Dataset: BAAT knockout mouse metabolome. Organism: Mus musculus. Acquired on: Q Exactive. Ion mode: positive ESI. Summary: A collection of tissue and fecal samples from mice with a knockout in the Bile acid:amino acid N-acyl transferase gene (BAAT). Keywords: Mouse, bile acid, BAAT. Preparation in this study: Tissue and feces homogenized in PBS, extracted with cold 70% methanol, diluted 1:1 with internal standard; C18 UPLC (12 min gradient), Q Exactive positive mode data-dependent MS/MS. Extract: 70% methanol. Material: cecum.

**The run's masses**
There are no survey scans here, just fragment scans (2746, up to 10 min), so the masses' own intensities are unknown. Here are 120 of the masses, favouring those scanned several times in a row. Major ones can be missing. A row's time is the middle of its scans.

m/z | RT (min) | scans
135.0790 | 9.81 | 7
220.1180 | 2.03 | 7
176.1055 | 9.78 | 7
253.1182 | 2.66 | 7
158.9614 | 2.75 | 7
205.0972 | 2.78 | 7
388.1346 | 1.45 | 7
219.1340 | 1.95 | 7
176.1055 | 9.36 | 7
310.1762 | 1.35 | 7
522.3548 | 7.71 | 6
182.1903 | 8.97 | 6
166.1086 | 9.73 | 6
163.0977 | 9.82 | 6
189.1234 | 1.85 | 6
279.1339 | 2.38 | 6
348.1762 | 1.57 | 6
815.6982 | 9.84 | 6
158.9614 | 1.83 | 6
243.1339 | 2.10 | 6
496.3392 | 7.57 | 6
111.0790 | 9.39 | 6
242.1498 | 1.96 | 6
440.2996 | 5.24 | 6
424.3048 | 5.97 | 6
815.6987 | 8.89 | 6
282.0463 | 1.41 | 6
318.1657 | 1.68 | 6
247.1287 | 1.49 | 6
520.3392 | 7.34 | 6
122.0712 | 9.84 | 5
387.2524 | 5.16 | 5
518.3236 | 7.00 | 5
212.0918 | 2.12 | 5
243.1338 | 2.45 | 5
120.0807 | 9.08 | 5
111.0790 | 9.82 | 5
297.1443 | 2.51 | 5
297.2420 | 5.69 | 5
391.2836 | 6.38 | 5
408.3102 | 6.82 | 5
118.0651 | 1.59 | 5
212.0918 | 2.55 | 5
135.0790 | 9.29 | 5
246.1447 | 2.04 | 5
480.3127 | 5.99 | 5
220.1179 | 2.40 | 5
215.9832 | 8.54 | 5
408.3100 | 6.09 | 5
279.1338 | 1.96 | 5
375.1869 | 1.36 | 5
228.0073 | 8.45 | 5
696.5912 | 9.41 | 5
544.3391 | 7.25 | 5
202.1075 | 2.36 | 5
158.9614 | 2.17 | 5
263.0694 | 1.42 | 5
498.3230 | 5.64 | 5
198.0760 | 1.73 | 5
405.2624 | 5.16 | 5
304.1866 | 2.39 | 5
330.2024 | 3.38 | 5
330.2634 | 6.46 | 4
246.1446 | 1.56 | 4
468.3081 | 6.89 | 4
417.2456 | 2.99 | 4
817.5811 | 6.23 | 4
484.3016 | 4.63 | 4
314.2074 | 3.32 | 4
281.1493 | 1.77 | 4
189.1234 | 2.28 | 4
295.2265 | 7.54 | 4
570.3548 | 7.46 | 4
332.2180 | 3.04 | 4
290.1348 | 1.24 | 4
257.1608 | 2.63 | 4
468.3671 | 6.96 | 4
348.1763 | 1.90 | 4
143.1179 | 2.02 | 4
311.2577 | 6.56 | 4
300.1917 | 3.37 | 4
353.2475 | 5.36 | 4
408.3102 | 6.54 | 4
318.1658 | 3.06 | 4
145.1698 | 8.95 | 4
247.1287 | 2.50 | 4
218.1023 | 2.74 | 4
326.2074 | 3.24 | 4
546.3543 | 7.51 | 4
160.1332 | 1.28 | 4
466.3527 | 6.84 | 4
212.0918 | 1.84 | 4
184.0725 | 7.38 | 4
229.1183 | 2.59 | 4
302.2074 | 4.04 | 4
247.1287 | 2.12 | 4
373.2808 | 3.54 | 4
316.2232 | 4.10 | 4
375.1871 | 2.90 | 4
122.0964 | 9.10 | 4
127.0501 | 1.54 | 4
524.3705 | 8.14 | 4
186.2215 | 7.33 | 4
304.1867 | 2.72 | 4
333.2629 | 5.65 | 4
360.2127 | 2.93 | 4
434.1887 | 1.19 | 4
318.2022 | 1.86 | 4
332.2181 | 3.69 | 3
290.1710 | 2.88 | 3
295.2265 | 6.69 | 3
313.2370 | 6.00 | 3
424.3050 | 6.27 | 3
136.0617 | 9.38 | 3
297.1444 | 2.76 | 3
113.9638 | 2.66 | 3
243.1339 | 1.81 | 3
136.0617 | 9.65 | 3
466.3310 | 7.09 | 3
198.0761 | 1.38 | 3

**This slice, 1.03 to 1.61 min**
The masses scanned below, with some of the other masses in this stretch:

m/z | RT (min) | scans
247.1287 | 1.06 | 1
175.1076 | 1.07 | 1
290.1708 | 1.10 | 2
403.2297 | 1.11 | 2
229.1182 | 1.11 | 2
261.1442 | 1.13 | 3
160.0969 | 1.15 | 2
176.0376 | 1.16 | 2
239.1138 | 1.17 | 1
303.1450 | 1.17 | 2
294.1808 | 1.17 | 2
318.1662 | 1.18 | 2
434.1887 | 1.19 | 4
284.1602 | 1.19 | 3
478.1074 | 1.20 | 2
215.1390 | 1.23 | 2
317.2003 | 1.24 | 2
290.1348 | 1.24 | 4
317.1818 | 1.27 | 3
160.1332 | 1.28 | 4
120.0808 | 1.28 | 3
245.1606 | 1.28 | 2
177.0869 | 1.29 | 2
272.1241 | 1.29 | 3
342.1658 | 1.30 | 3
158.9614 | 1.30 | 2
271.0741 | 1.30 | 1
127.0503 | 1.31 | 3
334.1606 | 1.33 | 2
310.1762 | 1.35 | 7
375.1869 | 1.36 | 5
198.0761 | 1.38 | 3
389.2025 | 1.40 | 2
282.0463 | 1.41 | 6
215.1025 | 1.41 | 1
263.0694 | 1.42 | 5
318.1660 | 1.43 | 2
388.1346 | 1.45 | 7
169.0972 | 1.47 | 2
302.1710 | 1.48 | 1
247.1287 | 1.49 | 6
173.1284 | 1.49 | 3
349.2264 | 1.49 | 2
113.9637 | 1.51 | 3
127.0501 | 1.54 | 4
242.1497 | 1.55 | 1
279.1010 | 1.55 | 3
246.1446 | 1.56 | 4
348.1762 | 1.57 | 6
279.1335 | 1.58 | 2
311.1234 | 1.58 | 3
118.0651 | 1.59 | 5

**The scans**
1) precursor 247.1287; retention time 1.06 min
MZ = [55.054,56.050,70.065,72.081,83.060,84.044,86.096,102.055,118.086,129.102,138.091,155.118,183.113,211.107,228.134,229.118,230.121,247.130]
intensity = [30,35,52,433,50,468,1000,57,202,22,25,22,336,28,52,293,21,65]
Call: Likely formula C10H18N2O5 ([M+H]+, ion C10H19N2O5+).
Possible structures for C10H18N2O5 [M+H]+ (probability): Ile-Asp, CCC(C)C(N)C(=O)NC(CC(=O)O)C(=O)O 0.14; Leu-Asp, CC(C)CC(N)C(=O)NC(CC(=O)O)C(=O)O 0.12; Asp-Ile, CCC(C)C(NC(=O)C(N)CC(=O)O)C(=O)O 0.03; something else 0.71
Peaks: 247.130: precursor; 229.118: C10H17N2O4+ (loss of H2O); 183.113: C9H15N2O2+ (loss of CH2O2 + H2O); 118.086: C5H12NO2+; 102.055: C4H8NO2+; 86.096: C5H12N+; 84.044: C4H6NO+; 83.060: C4H7N2+; 72.081: C4H10N+; 70.065: C4H8N+

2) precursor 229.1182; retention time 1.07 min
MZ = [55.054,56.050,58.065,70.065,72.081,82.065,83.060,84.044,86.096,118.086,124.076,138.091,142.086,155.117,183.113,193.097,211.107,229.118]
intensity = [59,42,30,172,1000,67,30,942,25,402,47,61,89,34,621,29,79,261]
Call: Appears at about the same time as scan 1, and the two masses fit one molecule, C10H18N2O5, as [M+H]+ there and [M+H-H2O]+ here. So this ion is probably C10H17N2O4+.
Peaks: 229.118: precursor; 211.107: C10H15N2O3+ (loss of H2O); 183.113: C9H15N2O2+ (loss of CH2O2); 142.086: C7H12NO2+ (loss of C3H5NO2); 138.091: C8H12NO+ (loss of C2H5NO3); 124.076: C7H10NO+; 118.086: C5H12NO2+; 84.044: C4H6NO+; 82.065: C5H8N+; 72.081: C4H10N+; 70.065: C4H8N+; 56.050: C3H6N+; 55.054: C4H7+

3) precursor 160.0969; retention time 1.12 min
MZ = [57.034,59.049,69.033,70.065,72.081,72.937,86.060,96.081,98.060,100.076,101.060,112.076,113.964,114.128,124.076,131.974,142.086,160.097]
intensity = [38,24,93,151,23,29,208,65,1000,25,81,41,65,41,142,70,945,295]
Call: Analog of N-methyldeoxynojirimycin (CN1CC(O)C(O)C(O)C1CO); mass difference -18.0106, -H2O. 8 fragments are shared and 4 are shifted. That gives C7H14NO3+. Treat the relationship as a lead only.
Peaks: 160.097: precursor; 142.086: C7H12NO2+ (loss of H2O); 124.076: C7H10NO+ (loss of 2 H2O); 112.076: C6H10NO+ (loss of CH4O2); 100.076: C5H10NO+ (loss of C2H4O2); 98.060: C5H8NO+ (loss of C2H6O2); 96.081: C6H10N+ (loss of CH2O2 + H2O); 86.060: C4H8NO+ (loss of C3H6O2); 72.081: C4H10N+ (loss of C3H4O3); 70.065: C4H8N+ (loss of C3H6O3); 69.033: C4H5O+ (loss of C3H9NO2); 57.034: C3H5O+

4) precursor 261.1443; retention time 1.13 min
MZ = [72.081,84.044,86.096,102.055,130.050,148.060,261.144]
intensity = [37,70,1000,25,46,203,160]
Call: [M+H]+, C11H20N2O5, CC(C)CC(N)C(=O)NC(CCC(=O)O)C(=O)O, Leu-Glu [level 2] Ambiguous: Isoleucylglutamate (CCC(C)C(N)C(=O)NC(CCC(=O)O)C(=O)O) fits too.
Peaks: 261.144: precursor; 148.060: C5H10NO4+; 130.050: C5H8NO3+; 102.055: C4H8NO2+; 86.096: C5H12N+; 84.044: C4H6NO+; 72.081: C4H10N+

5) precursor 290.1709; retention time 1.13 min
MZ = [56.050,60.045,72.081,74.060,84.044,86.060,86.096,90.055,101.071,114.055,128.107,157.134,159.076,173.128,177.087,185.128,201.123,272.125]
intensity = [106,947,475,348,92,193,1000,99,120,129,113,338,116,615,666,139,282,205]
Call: Likely formula C12H23N3O5 ([M+H]+, ion C12H24N3O5+).
Possible structures for C12H23N3O5 [M+H]+ (probability): Leu-Ser-Ala, CC(C)CC(N)C(=O)NC(CO)C(=O)NC(C)C(=O)O 0.10; Leu-Ala-Ser, CC(C)CC(N)C(=O)NC(C)C(=O)NC(CO)C(=O)O 0.06; Ile-Ala-Ser, CCC(C)C(N)C(=O)NC(C)C(=O)NC(CO)C(=O)O 0.04; Ile-Ser-Ala, CCC(C)C(N)C(=O)NC(CO)C(=O)NC(C)C(=O)O 0.03; something else 0.77
Peaks: 201.123: C9H17N2O3+ (loss of C3H7NO2); 185.128: C9H17N2O2+; 177.087: C6H13N2O4+; 173.128: C8H17N2O2+; 159.076: C6H11N2O3+; 157.134: C8H17N2O+; 128.107: C7H14NO+; 114.055: C5H8NO2+; 101.071: C4H9N2O+; 90.055: C3H8NO2+; 86.096: C5H12N+; 86.060: C4H8NO+; 84.044: C4H6NO+; 74.060: C3H8NO+; 72.081: C4H10N+; 60.045: C2H6NO+; 56.050: C3H6N+

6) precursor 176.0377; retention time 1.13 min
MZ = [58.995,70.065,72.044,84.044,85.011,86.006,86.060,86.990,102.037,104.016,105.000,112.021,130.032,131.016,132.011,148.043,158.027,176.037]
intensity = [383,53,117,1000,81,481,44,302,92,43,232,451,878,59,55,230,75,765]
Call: Composition C6H10NO3S+; not identified further.
Peaks: 176.037: precursor; 158.027: C6H8NO2S+ (loss of H2O); 148.043: C5H10NO2S+ (loss of CO); 132.011: C4H6NO2S+ (loss of C2H4O); 131.016: C5H7O2S+ (loss of CH3NO); 130.032: C5H8NOS+ (loss of CH2O2); 112.021: C5H6NS+ (loss of CH2O2 + H2O); 105.000: C3H5O2S+ (loss of C3H5NO); 104.016: C3H6NOS+ (loss of C3H4O2); 102.037: C4H8NS+ (loss of C2H2O3); 86.990: C3H3OS+ (loss of C3H7NO2); 86.060: C4H8NO+ (loss of C2H2O2S); 86.006: C3H4NS+ (loss of C3H6O3); 85.011: C4H5S+ (loss of C2H5NO3); 84.044: C4H6NO+ (loss of C2H4O2S); 72.044: C3H6NO+; 70.065: C4H8N+; 58.995: C2H3S+

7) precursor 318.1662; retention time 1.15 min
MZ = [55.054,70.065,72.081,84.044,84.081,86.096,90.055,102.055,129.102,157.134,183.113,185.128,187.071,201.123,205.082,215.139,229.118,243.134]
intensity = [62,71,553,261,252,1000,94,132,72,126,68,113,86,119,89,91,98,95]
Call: Likely formula C13H23N3O6 ([M+H]+, ion C13H24N3O6+).
Peaks: 243.134: C11H19N2O4+ (loss of C2H5NO2); 229.118: C10H17N2O4+ (loss of C3H7NO2); 215.139: C10H19N2O3+; 205.082: C7H13N2O5+; 201.123: C9H17N2O3+; 187.071: C7H11N2O4+; 185.128: C9H17N2O2+; 183.113: C9H15N2O2+; 157.134: C8H17N2O+; 129.102: C6H13N2O+; 102.055: C4H8NO2+; 90.055: C3H8NO2+; 86.096: C5H12N+; 84.081: C5H10N+; 84.044: C4H6NO+; 72.081: C4H10N+; 70.065: C4H8N+; 55.054: C4H7+

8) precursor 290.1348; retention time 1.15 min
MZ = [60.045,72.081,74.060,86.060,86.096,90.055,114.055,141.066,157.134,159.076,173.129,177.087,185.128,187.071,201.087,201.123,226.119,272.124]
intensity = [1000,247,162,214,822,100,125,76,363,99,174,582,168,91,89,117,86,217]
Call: Likely formula C11H19N3O6 ([M+H]+, ion C11H20N3O6+). Class: Polypeptides.
Possible structures for C11H19N3O6 [M+H]+ (probability): CC(=O)NC(C)C(=O)NC(CO)C(=O)NC(C)C(=O)O (in silico) 0.22; something else 0.78
Peaks: 272.124: C11H18N3O5+ (loss of H2O); 226.119: C10H16N3O3+ (loss of CH2O2 + H2O); 201.123: C9H17N2O3+ (loss of C2H3NO3); 201.087: C8H13N2O4+ (loss of C3H7NO2); 187.071: C7H11N2O4+; 185.128: C9H17N2O2+; 177.087: C6H13N2O4+; 173.129: C8H17N2O2+; 159.076: C6H11N2O3+; 157.134: C8H17N2O+; 141.066: C6H9N2O2+; 114.055: C5H8NO2+; 90.055: C3H8NO2+; 86.096: C5H12N+; 86.060: C4H8NO+; 74.060: C3H8NO+; 72.081: C4H10N+; 60.045: C2H6NO+

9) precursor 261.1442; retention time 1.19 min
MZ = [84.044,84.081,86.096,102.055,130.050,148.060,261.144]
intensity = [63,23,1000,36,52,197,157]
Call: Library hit: Leu-Glu; C11H20N2O5; [M+H]+; CC(C)CC(N)C(=O)NC(CCC(=O)O)C(=O)O. The isomer Isoleucylglutamate (CCC(C)C(N)C(=O)NC(CCC(=O)O)C(=O)O) fits about as well.
Peaks: 261.144: precursor; 148.060: C5H10NO4+; 130.050: C5H8NO3+; 102.055: C4H8NO2+; 86.096: C5H12N+; 84.081: C5H10N+; 84.044: C4H6NO+

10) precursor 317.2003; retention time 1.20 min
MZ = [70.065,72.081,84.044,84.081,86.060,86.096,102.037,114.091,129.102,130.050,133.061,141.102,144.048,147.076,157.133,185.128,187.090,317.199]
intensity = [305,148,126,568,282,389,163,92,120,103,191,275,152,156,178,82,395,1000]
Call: Low-mass fragments fit 157.133 C8H17N2O+, 141.102 C7H13N2O+, 129.102 C6H13N2O+, 114.091 C6H12NO+, 86.096 C5H12N+, 86.060 C4H8NO+, 84.081 C5H10N+, 84.044 C4H6NO+, 72.081 C4H10N+, 70.065 C4H8N+. Often a marker: 86.096 (leucine or isoleucine immonium), 84.081 (lysine or pipecolate immonium), 84.044 (glutamate or glutamine fragment); isomers are possible. Formula candidates: C14H29N4O2S+, score 0.23. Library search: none.

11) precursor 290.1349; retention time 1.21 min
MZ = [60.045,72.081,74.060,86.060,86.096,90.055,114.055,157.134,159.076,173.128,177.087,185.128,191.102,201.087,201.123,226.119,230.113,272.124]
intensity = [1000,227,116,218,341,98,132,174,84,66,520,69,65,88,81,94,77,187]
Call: Likely formula C11H19N3O6 ([M+H]+, ion C11H20N3O6+).
Possible structures for C11H19N3O6 [M+H]+ (probability): CC(=O)NC(C)C(=O)NC(CO)C(=O)NC(C)C(=O)O (in silico) 0.22; something else 0.78
Peaks: 272.124: C11H18N3O5+ (loss of H2O); 230.113: C9H16N3O4+ (loss of C2H4O2); 226.119: C10H16N3O3+ (loss of CH2O2 + H2O); 201.123: C9H17N2O3+ (loss of C2H3NO3); 201.087: C8H13N2O4+ (loss of C3H7NO2); 191.102: C7H15N2O4+ (loss of C4H5NO2); 185.128: C9H17N2O2+; 177.087: C6H13N2O4+; 173.128: C8H17N2O2+; 159.076: C6H11N2O3+; 157.134: C8H17N2O+; 114.055: C5H8NO2+; 90.055: C3H8NO2+; 86.096: C5H12N+; 86.060: C4H8NO+; 74.060: C3H8NO+; 72.081: C4H10N+; 60.045: C2H6NO+

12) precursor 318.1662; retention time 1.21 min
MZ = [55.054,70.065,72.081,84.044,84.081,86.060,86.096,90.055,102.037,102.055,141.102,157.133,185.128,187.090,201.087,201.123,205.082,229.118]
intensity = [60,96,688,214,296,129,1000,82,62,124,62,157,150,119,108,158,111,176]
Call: Likely formula C13H23N3O6 ([M+H]+, ion C13H24N3O6+).
Peaks: 229.118: C10H17N2O4+ (loss of C3H7NO2); 205.082: C7H13N2O5+; 201.123: C9H17N2O3+; 201.087: C8H13N2O4+; 185.128: C9H17N2O2+; 157.133: C8H17N2O+; 141.102: C7H13N2O+; 102.055: C4H8NO2+; 90.055: C3H8NO2+; 86.096: C5H12N+; 86.060: C4H8NO+; 84.081: C5H10N+; 84.044: C4H6NO+; 72.081: C4H10N+; 70.065: C4H8N+; 55.054: C4H7+

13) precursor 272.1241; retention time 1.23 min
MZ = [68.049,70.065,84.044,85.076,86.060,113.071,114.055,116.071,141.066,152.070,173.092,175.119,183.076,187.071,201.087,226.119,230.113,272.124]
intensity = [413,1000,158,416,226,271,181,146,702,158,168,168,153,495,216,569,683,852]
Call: Elutes with scan 8, and together they fit one molecule, C11H19N3O6, as [M+H]+ there and [M+H-H2O]+ here. The ion is then C11H18N3O5+.
Peaks: 272.124: precursor; 230.113: C9H16N3O4+ (loss of C2H2O); 226.119: C10H16N3O3+ (loss of CH2O2); 201.087: C8H13N2O4+ (loss of C3H5NO); 187.071: C7H11N2O4+ (loss of C4H7NO); 183.076: C8H11N2O3+ (loss of C3H7NO2); 173.092: C7H13N2O3+ (loss of C4H5NO2); 152.070: C8H10NO2+; 141.066: C6H9N2O2+; 116.071: C5H10NO2+; 114.055: C5H8NO2+; 113.071: C5H9N2O+; 86.060: C4H8NO+; 85.076: C4H9N2+; 84.044: C4H6NO+; 70.065: C4H8N+; 68.049: C4H6N+

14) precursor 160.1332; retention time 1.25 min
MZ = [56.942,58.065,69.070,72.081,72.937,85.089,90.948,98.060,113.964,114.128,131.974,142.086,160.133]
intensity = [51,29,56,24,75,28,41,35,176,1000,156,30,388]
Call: Composition C8H18NO2+; not identified further.
Peaks: 160.133: precursor; 114.128: C7H16N+ (loss of CH2O2); 69.070: C5H9+ (loss of C3H9NO2)

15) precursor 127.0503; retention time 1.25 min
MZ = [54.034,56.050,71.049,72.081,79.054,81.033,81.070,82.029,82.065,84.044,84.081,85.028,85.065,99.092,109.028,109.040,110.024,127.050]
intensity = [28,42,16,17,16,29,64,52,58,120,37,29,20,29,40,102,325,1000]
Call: [M+H]+ of C5H6N2O2. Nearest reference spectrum Thymine, Cc1c[nH]c(=O)[nH]c1=O; the fit is partial, so an isomer is as likely.
Peaks: 127.050: precursor; 110.024: C5H4NO2+ (loss of NH3); 109.040: C5H5N2O+ (loss of H2O); 84.044: C4H6NO+ (loss of HNCO); 82.029: C4H4NO+ (loss of CH3NO); 56.050: C3H6N+ (loss of C2HNO2); 54.034: C3H4N+ (loss of C2H3NO2)

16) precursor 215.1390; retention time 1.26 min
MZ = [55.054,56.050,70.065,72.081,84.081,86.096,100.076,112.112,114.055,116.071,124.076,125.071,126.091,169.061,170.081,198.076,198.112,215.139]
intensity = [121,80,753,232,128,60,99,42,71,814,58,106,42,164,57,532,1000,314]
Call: Likely formula C10H18N2O3 ([M+H]+, ion C10H19N2O3+).
Possible structures for C10H18N2O3 [M+H]+ (probability): 1-(5-aminopentanoyl)pyrrolidine-2-carboxylic acid, NCCCCC(=O)N1CCCC1C(=O)O (in silico) 0.19; something else 0.81
Peaks: 215.139: precursor; 198.112: C10H16NO3+ (loss of NH3); 170.081: C8H12NO3+ (loss of C2H7N); 126.091: C7H12NO+ (loss of C3H7NO2); 125.071: C6H9N2O+ (loss of C4H10O2); 124.076: C7H10NO+ (loss of C3H9NO2); 116.071: C5H10NO2+ (loss of C5H9NO); 114.055: C5H8NO2+; 112.112: C7H14N+; 100.076: C5H10NO+; 86.096: C5H12N+; 84.081: C5H10N+; 72.081: C4H10N+; 70.065: C4H8N+; 56.050: C3H6N+; 55.054: C4H7+

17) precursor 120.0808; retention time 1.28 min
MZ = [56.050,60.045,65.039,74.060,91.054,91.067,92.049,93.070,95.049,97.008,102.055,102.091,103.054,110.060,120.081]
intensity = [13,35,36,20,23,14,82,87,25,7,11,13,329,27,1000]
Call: Composition C8H10N+; not identified further. Class: Organonitrogen compounds. Possibly formed in the source.
Peaks: 120.081: precursor; 103.054: C8H7+ (loss of NH3); 93.070: C7H9+ (loss of HCN); 92.049: C6H6N+ (loss of C2H4); 91.054: C7H7+ (loss of CH3N); 65.039: C5H5+ (loss of C3H5N)

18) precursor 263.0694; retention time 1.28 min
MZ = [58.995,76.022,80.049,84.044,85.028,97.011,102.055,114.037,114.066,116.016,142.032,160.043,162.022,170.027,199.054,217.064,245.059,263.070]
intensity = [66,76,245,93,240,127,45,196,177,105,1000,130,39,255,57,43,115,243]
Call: Composition C9H15N2O5S+; not identified further.
Possible structures for C9H16N2O6S [M+H-H2O]+ (probability): O=C(O)CCC(O)NC(CS)C(=O)NCC(=O)O (in silico) 0.16; something else 0.84
Peaks: 263.070: precursor; 245.059: C9H13N2O4S+ (loss of H2O); 217.064: C8H13N2O3S+ (loss of CH2O2); 199.054: C8H11N2O2S+ (loss of CH2O2 + H2O); 170.027: C7H8NO2S+ (loss of C2H7NO3); 160.043: C6H10NO2S+; 142.032: C6H8NOS+; 116.016: C4H6NOS+; 114.037: C5H8NS+; 102.055: C4H8NO2+; 97.011: C5H5S+; 85.028: C4H5O2+; 84.044: C4H6NO+; 80.049: C5H6N+; 76.022: C2H6NS+; 58.995: C2H3S+

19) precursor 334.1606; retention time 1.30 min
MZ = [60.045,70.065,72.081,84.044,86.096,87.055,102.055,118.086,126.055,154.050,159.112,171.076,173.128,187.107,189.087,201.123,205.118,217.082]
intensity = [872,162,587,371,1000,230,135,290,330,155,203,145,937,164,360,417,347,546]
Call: Likely formula C13H23N3O7 ([M+H]+, ion C13H24N3O7+).
Peaks: 217.082: C8H13N2O5+; 205.118: C8H17N2O4+; 201.123: C9H17N2O3+; 189.087: C7H13N2O4+; 187.107: C8H15N2O3+; 173.128: C8H17N2O2+; 171.076: C7H11N2O3+; 159.112: C7H15N2O2+; 154.050: C7H8NO3+; 126.055: C6H8NO2+; 118.086: C5H12NO2+; 102.055: C4H8NO2+; 87.055: C3H7N2O+; 86.096: C5H12N+; 84.044: C4H6NO+; 72.081: C4H10N+; 70.065: C4H8N+; 60.045: C2H6NO+

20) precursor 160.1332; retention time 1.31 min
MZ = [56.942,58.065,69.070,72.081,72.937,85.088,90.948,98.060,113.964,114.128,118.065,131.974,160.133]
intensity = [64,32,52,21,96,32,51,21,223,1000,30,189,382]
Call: Composition C8H18NO2+; not identified further.
Peaks: 160.133: precursor; 114.128: C7H16N+ (loss of CH2O2); 69.070: C5H9+ (loss of C3H9NO2)

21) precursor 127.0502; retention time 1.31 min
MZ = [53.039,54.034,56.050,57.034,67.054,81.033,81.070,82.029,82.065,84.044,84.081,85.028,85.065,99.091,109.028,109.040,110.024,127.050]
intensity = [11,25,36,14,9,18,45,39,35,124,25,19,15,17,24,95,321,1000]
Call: [M+H]+ of C5H6N2O2. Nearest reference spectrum Thymine, Cc1c[nH]c(=O)[nH]c1=O; the fit is partial, so an isomer is as likely.
Peaks: 127.050: precursor; 110.024: C5H4NO2+ (loss of NH3); 109.040: C5H5N2O+ (loss of H2O); 84.044: C4H6NO+ (loss of HNCO); 82.029: C4H4NO+ (loss of CH3NO); 56.050: C3H6N+ (loss of C2HNO2); 54.034: C3H4N+ (loss of C2H3NO2)

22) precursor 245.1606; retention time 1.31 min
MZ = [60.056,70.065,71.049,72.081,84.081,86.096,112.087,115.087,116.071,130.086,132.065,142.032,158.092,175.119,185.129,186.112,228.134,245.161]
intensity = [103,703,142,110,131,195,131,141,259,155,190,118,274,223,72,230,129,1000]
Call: Level 3: C10H20N4O3 | [M+H]+ | C4:0 N-Acyl Arginine or isomer | O=C(CCC)NC(CCCN=C(N)N)C(=O)O.
Peaks: 245.161: precursor; 228.134: C10H18N3O3+ (loss of NH3); 186.112: C9H16NO3+ (loss of CH5N3); 185.129: C9H17N2O2+ (loss of CH4N2O); 175.119: C6H15N4O2+ (loss of C4H6O); 158.092: C6H12N3O2+ (loss of C4H9NO); 116.071: C5H10NO2+; 115.087: C5H11N2O+; 112.087: C5H10N3+; 72.081: C4H10N+; 71.049: C4H7O+; 70.065: C4H8N+

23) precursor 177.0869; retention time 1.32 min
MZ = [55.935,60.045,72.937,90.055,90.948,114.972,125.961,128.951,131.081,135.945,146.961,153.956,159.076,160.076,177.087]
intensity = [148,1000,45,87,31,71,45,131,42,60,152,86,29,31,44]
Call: Composition C6H13N2O4+; not identified further. Possibly formed in the source.
Peaks: 177.087: precursor; 131.081: C5H11N2O2+ (loss of CH2O2); 90.055: C3H8NO2+ (loss of C3H5NO2); 60.045: C2H6NO+

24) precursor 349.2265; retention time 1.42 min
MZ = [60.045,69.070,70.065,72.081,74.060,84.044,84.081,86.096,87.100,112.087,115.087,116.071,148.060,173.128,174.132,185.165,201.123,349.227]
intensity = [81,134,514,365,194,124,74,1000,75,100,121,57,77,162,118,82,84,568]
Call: Low-mass fragments fit 173.128 C8H17N2O2+, 148.060 C5H10NO4+, 116.071 C5H10NO2+, 115.087 C5H11N2O+, 112.087 C5H10N3+, 86.096 C5H12N+, 84.081 C5H10N+, 84.044 C4H6NO+, 74.060 C3H8NO+, 72.081 C4H10N+, 70.065 C4H8N+, 69.070 C5H9+, 60.045 C2H6NO+. Often a marker: 86.096 (leucine or isoleucine immonium), 70.065 (proline immonium); isomers are possible. Formula candidates: C15H33N4O3S+, score 0.30; C23H29N2O+, score 0.22. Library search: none.

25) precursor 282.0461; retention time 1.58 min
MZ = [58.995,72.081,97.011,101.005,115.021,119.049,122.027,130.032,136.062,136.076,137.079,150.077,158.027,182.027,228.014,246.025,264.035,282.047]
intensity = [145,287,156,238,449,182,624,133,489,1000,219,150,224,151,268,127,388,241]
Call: Best ion formula, uncertain: C9H16NO5S2+.
Possible structures for C9H15NO5S2 [M+H]+ (probability): CC(C(=O)O)C(CS)C(=O)NC(CS)C(=O)O 0.16; COC(=O)CC(CS)C(=O)NC(CS)C(=O)O 0.06; O=C(O)CSCC(=O)NC(CCCS)C(=O)O (in silico) 0.03; something else 0.75
Peaks: 282.047: precursor; 264.035: C9H14NO4S2+ (loss of H2O); 246.025: C9H12NO3S2+ (loss of 2 H2O); 228.014: C9H10NO2S2+ (loss of 3 H2O); 182.027: C8H8NO2S+; 158.027: C6H8NO2S+; 136.076: C8H10NO+; 130.032: C5H8NOS+; 122.027: C3H8NO2S+; 119.049: C8H7O+; 115.021: C5H7OS+; 101.005: C4H5OS+; 97.011: C5H5S+; 72.081: C4H10N+; 58.995: C2H3S+

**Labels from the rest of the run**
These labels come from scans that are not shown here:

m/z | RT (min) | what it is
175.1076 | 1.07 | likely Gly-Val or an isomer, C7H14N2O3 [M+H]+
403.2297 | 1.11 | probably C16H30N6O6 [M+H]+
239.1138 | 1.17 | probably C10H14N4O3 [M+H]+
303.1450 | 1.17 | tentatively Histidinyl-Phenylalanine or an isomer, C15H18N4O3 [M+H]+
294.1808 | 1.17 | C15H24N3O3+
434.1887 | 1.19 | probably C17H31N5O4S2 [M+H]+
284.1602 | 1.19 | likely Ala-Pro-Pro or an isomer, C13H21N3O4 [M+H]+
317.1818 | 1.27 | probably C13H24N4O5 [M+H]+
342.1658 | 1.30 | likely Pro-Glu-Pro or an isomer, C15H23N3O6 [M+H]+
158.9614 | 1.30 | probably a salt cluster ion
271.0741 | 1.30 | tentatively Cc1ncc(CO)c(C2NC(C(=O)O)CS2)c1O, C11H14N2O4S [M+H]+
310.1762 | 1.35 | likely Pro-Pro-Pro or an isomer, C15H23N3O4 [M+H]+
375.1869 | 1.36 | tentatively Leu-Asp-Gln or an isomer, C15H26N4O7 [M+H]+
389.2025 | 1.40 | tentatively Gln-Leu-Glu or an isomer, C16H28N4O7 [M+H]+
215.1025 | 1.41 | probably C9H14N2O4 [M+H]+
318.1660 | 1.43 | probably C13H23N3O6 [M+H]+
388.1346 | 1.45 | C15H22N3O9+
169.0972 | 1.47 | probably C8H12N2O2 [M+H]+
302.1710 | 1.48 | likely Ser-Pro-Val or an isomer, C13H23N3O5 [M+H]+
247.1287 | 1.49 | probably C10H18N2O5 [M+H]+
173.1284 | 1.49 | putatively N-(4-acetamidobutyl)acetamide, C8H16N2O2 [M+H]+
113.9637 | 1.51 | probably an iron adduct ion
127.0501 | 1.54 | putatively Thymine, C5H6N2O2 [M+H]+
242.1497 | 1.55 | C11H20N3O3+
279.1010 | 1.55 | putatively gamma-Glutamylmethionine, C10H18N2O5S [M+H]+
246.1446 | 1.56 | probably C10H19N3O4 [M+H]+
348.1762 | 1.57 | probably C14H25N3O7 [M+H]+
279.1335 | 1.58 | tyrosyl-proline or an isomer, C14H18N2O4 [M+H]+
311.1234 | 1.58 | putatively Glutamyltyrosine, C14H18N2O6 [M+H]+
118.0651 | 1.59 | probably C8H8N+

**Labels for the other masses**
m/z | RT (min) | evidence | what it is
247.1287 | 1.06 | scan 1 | probably C10H18N2O5 [M+H]+
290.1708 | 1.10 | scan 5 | probably C12H23N3O5 [M+H]+
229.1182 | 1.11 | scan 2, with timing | probably [M+H-H2O]+ of the molecule that gives 247.1287 (C10H18N2O5)
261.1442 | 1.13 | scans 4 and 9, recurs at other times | putatively Leu-Glu or an isomer, C11H20N2O5 [M+H]+ (perhaps background, or a peak's tail)
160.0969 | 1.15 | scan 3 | C7H14NO3+
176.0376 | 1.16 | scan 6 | C6H10NO3S+
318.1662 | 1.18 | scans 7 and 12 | probably C13H23N3O6 [M+H]+
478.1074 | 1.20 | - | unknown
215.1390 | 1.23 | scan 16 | probably C10H18N2O3 [M+H]+
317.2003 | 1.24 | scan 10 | unknown
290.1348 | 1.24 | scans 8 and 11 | probably C11H19N3O6 [M+H]+
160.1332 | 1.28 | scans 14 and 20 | C8H18NO2+
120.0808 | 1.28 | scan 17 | C8H10N+
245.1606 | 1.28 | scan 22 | tentatively C4:0 N-Acyl Arginine or an isomer, C10H20N4O3 [M+H]+
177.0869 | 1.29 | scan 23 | C6H13N2O4+
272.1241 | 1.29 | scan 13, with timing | probably [M+H-H2O]+ of the molecule that gives 290.1348 (C11H19N3O6)
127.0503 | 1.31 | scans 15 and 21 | tentatively Thymine or an isomer, C5H6N2O2 [M+H]+
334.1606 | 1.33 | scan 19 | probably C13H23N3O7 [M+H]+
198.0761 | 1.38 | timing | probably [M+H-NH3]+ of the molecule that gives 215.1025 (C9H14N2O4)
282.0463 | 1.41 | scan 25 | tentatively C9H16NO5S2+
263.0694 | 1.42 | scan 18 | C9H15N2O5S+
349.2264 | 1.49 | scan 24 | unknown

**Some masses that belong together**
- At 1.06 min, 2 masses probably come from one molecule, C10H18N2O5: 247.1287 [M+H]+ and 229.1182 [M+H-H2O]+.
- At 1.24 min, 2 masses probably come from one molecule, C11H19N3O6: 290.1348 [M+H]+ and 272.1241 [M+H-H2O]+.
- At 1.41 min, 2 masses probably come from one molecule, C9H14N2O4: 215.1025 [M+H]+ and 198.0761 [M+H-NH3]+.